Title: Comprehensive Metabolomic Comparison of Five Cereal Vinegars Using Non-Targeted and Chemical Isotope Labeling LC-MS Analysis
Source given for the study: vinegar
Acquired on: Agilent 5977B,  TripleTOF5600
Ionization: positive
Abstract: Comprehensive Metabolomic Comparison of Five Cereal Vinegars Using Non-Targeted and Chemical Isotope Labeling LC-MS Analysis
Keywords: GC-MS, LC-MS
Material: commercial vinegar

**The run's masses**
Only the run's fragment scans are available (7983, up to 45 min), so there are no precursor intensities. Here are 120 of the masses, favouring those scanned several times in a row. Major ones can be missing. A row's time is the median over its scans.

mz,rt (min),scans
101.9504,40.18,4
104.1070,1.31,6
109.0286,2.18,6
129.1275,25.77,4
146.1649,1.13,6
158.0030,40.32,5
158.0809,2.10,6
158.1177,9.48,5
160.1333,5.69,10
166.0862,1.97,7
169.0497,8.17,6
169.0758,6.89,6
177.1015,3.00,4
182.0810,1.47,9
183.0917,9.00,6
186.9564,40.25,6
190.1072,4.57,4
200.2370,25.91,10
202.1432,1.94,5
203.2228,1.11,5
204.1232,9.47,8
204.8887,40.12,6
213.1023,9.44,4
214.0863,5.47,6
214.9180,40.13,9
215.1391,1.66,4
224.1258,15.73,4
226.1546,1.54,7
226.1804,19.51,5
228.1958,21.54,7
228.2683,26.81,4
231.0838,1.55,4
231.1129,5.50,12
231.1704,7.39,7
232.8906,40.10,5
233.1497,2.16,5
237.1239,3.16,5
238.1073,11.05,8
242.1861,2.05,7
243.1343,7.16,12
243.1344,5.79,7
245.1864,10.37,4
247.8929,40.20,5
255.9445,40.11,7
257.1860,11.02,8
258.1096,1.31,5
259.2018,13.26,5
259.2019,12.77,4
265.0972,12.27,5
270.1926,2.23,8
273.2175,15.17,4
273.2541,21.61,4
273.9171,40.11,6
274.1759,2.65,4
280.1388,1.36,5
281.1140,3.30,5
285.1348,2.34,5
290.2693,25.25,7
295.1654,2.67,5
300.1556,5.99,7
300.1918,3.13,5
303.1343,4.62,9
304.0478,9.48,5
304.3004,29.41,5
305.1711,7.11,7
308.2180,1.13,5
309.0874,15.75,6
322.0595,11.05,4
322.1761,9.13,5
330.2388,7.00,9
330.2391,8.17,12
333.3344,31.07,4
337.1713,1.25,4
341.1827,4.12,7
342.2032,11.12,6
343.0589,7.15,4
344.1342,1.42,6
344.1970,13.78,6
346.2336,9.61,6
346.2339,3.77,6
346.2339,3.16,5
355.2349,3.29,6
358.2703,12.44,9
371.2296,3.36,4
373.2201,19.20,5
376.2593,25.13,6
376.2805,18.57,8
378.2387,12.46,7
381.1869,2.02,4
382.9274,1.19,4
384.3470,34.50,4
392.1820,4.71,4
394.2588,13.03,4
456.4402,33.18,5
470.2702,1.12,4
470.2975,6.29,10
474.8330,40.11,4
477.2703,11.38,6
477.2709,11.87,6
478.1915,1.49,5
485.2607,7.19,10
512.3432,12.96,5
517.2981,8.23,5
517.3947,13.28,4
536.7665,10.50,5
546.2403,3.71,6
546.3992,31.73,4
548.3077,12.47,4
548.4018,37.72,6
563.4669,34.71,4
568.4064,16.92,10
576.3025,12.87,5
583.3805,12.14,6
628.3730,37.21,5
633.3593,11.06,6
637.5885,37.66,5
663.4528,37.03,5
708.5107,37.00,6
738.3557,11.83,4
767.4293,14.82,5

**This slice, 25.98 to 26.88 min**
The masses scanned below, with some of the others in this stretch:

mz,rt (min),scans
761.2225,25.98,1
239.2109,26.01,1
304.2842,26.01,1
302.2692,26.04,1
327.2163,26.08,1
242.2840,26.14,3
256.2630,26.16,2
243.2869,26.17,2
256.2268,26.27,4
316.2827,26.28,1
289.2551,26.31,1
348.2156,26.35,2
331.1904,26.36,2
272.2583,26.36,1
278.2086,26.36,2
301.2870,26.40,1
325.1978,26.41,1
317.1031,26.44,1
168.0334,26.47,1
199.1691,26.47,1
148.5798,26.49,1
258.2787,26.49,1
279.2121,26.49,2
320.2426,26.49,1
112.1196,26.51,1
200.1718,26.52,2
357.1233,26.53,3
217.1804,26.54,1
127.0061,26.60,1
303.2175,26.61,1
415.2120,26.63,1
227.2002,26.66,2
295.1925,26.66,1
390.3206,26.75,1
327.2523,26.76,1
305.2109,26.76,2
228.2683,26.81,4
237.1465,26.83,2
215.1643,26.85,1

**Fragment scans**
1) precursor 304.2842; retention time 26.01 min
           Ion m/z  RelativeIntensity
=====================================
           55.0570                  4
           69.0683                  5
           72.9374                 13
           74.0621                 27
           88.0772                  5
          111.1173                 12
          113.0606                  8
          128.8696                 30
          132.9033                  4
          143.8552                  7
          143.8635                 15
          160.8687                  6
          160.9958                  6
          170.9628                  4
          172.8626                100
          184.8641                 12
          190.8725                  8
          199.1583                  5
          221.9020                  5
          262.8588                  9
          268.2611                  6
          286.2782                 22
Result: Ion formula probably C17H38NO3+. Some main peaks are unassigned, so the spectrum may be mixed.

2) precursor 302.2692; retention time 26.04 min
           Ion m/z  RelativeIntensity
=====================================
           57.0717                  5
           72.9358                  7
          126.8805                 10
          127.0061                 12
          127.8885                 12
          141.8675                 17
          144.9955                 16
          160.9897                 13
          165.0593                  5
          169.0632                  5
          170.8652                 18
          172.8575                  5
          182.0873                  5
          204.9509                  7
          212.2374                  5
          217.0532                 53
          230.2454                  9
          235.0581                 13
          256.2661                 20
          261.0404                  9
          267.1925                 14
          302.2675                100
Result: Ion formula probably C17H36NO3+.

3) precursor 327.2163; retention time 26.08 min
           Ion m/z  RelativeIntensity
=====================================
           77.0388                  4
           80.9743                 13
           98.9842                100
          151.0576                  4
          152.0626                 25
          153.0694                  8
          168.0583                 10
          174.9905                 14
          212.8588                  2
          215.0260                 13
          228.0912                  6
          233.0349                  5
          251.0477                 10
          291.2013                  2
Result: Ion formula probably C18H31O5+. The call may need more than this one scan. Some main peaks are unassigned, so the spectrum may be mixed.

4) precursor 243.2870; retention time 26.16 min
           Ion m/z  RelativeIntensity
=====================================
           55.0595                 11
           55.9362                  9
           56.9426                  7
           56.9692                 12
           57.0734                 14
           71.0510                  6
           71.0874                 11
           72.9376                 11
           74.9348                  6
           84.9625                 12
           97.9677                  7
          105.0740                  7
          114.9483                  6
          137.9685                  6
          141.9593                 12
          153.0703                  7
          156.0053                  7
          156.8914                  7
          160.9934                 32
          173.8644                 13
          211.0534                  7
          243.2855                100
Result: Ion formula probably C16H36N+. What was isolated is the M+1 isotope of that ion.

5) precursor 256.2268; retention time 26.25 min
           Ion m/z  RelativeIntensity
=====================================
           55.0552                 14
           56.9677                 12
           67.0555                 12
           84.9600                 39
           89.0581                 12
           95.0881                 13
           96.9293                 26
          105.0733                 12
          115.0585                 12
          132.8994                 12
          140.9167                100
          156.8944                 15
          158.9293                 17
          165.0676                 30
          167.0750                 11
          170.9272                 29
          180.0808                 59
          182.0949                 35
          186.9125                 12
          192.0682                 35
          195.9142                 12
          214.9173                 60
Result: Ion formula probably C15H30NO2+. A better scan would help confirm this. Some main peaks are unassigned, so the spectrum may be mixed.

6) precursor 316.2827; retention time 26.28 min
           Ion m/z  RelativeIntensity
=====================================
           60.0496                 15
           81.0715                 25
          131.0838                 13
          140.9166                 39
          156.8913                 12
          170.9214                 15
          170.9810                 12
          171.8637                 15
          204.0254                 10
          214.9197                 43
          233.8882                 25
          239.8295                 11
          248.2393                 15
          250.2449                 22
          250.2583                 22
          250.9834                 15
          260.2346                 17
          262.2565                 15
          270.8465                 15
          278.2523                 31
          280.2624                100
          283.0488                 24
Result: Ion formula probably C18H38NO3+. A better scan would help confirm this. Some main peaks are unassigned, so the spectrum may be mixed.

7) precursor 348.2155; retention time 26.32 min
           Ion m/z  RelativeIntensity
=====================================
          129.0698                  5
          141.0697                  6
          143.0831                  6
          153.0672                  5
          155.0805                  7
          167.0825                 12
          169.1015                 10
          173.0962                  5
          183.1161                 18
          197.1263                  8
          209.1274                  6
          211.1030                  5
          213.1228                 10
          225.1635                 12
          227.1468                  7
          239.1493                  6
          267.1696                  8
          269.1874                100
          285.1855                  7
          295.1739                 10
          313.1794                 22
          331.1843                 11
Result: Ion formula probably C20H30NO4+.

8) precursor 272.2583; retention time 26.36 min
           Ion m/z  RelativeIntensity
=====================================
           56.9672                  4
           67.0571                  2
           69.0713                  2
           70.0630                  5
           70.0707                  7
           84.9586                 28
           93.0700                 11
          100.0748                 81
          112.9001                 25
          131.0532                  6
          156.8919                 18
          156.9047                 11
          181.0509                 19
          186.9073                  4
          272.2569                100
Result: C16H34NO2+; most likely C16H33NO2 as [M+H]+. No structure assigned.

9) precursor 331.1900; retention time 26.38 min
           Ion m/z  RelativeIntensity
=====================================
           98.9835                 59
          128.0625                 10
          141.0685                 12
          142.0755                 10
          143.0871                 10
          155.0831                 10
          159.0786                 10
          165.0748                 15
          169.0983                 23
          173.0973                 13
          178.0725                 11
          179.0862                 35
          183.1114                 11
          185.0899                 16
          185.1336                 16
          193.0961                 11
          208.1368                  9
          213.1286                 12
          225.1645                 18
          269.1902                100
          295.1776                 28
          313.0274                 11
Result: C20H27O4+; most likely C20H26O4 as [M+H]+. No structure assigned.

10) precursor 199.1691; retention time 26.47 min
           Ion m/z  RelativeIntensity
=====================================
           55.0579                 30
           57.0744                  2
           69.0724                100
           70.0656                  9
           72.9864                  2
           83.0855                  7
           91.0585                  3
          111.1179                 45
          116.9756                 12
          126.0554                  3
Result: Composition C12H23O2+; not identified further. A better scan would help confirm this. Some main peaks are unassigned, so the spectrum may be mixed.

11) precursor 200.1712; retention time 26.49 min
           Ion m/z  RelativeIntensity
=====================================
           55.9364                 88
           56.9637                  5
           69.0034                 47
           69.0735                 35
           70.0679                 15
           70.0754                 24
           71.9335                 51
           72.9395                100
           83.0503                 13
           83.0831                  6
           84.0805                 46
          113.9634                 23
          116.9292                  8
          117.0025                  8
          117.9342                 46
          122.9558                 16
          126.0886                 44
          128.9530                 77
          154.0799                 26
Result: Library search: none. No formula scored well.

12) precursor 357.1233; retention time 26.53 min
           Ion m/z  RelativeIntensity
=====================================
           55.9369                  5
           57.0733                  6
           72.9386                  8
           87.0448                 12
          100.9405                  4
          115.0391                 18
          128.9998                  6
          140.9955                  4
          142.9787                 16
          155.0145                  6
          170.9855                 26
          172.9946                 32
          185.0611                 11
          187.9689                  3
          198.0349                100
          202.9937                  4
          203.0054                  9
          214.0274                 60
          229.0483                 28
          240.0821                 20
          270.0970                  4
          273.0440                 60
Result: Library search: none. No formula scored well. By mass alone: 115.0391 C5H7O3+, 87.0448 C4H7O2+.

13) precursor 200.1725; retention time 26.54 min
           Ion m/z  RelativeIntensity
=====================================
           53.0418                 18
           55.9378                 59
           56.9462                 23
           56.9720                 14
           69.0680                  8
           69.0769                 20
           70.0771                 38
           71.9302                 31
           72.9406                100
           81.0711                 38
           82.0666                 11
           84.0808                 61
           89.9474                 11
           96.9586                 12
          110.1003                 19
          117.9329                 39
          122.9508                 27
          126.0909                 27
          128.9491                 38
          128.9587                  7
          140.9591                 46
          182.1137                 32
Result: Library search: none. No formula scored well.

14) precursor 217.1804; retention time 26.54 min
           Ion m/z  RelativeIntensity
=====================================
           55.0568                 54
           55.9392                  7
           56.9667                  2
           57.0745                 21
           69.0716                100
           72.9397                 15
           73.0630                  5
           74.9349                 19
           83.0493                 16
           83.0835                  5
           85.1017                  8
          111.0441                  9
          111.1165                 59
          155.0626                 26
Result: Composition C12H25O3+; not identified further. A better scan would help confirm this. Some main peaks are unassigned, so the spectrum may be mixed.

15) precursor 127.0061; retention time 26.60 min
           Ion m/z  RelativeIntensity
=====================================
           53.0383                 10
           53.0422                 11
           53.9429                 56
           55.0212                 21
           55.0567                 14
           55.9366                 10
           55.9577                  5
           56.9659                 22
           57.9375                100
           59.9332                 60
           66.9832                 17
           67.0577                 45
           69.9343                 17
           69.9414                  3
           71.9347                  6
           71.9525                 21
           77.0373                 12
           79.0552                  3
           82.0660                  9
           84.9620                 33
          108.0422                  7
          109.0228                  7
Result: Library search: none. No formula scored well.

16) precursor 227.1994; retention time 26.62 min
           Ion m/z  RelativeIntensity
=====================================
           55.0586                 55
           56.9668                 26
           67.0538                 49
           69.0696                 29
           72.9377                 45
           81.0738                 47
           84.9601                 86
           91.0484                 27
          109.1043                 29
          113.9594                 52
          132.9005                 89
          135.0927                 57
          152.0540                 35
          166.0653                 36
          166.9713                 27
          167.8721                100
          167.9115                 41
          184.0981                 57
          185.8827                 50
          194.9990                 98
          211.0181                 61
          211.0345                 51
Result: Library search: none. No formula scored well. By mass alone: 69.0696 C5H9+, 67.0538 C5H7+.

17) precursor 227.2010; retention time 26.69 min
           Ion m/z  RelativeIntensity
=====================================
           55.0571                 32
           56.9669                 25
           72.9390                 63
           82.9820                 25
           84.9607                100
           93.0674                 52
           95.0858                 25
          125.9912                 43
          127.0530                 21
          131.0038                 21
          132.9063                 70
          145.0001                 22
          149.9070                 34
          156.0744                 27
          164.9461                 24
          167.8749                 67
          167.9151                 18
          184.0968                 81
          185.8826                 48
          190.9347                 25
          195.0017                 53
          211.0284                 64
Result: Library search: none. No formula scored well. By mass alone: 95.0858 C7H11+.

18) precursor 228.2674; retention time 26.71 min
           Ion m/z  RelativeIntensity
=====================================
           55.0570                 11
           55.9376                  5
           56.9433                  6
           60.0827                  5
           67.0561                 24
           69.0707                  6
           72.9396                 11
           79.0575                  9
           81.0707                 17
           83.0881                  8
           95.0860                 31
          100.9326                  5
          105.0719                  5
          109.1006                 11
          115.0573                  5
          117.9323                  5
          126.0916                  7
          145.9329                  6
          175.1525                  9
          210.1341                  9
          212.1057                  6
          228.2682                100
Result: Ion formula probably C15H34N+. A better scan would help confirm this.

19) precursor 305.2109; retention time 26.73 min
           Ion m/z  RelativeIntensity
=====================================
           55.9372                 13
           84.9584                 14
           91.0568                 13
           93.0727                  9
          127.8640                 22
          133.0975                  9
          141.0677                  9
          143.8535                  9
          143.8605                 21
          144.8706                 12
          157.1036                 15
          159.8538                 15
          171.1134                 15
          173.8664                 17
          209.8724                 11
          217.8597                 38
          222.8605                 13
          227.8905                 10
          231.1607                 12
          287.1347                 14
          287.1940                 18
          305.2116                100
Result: Ion formula probably C19H29O3+. Some main peaks are unassigned, so the spectrum may be mixed.

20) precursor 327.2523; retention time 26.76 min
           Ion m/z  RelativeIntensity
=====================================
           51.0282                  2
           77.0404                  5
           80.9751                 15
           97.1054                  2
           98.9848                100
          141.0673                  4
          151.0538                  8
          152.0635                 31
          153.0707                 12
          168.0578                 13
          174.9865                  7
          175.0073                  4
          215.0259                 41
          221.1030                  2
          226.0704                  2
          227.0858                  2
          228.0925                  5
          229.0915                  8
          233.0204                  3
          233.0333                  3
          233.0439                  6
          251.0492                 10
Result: Ion formula probably C19H35O4+. The call may need more than this one scan.

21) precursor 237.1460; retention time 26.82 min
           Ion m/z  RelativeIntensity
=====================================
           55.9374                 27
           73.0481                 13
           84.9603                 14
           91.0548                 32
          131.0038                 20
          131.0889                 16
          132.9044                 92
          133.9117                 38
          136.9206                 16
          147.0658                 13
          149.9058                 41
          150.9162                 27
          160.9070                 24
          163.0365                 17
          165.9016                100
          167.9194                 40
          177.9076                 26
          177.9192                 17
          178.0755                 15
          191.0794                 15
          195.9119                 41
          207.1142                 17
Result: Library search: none. No formula scored well.

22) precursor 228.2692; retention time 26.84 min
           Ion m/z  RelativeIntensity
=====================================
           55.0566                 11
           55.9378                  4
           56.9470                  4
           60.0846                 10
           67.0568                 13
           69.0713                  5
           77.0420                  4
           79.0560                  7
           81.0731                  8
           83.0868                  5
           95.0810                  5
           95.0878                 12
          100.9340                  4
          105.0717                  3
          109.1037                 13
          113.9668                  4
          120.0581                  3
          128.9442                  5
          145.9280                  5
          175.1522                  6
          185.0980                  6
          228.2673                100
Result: Ion formula probably C15H34N+. A better scan would help confirm this.

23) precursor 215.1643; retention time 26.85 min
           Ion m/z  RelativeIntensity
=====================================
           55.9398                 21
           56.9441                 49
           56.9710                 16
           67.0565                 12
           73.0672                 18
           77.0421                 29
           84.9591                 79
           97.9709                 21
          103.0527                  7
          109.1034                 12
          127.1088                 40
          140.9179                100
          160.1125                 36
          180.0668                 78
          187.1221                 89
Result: Ion formula probably C12H23O3+. The call may need more than this one scan. Some main peaks are unassigned, so the spectrum may be mixed.

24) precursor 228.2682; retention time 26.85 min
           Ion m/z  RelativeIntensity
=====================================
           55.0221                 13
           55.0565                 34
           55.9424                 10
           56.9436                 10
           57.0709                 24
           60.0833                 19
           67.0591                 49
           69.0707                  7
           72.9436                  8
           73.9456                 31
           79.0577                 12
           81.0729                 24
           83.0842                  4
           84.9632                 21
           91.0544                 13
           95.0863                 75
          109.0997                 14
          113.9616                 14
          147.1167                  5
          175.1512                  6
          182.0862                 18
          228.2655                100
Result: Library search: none. No formula scored well. By mass alone: 57.0709 C4H9+.

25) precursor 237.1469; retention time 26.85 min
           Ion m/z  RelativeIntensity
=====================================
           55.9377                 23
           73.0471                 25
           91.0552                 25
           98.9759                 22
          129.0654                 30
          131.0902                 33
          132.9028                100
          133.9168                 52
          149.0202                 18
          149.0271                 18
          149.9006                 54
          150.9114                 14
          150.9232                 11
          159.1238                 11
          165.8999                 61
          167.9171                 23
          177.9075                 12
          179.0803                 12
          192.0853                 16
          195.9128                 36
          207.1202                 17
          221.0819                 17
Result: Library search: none. No formula scored well. By mass alone: 159.1238 C6H15N4O+.

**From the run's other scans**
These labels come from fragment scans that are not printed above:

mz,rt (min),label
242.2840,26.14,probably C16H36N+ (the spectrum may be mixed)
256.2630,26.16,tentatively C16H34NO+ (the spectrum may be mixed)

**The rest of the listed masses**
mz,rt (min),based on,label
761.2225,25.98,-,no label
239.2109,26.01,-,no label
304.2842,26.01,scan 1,tentatively C17H38NO3+ (the spectrum may be mixed)
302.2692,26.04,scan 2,tentatively C17H36NO3+
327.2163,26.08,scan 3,tentatively C18H31O5+ (the spectrum may be mixed)
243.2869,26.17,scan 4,perhaps an isotope peak of C16H36N+
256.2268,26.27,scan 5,tentatively C15H30NO2+ (the spectrum may be mixed)
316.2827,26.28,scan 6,tentatively C18H38NO3+ (the spectrum may be mixed)
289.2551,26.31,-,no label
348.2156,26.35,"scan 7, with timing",probably [M+NH4]+ of the molecule that gives 331.1904 (C20H26O4)
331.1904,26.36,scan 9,probably C20H26O4 [M+H]+
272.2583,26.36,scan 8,probably C16H33NO2 [M+H]+
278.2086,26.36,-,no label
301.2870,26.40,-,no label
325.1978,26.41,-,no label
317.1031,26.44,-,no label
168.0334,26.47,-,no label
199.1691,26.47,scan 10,probably C12H23O2+ (the spectrum may be mixed)
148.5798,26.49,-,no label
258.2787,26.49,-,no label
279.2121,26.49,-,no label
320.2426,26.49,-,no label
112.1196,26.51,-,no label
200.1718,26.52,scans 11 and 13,no label
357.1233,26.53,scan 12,no label
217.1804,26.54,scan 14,probably C12H25O3+ (the spectrum may be mixed)
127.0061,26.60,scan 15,no label
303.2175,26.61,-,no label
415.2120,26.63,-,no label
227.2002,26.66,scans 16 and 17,no label
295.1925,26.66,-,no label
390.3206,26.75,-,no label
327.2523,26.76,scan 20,tentatively C19H35O4+
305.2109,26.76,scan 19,tentatively C19H29O3+ (the spectrum may be mixed)
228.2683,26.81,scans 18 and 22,tentatively C15H34N+
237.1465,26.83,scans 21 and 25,no label
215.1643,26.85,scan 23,tentatively C12H23O3+ (the spectrum may be mixed)

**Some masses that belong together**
- At 26.36 min, 2 masses probably come from one molecule, C20H26O4: 331.1904 [M+H]+ and 348.2156 [M+NH4]+.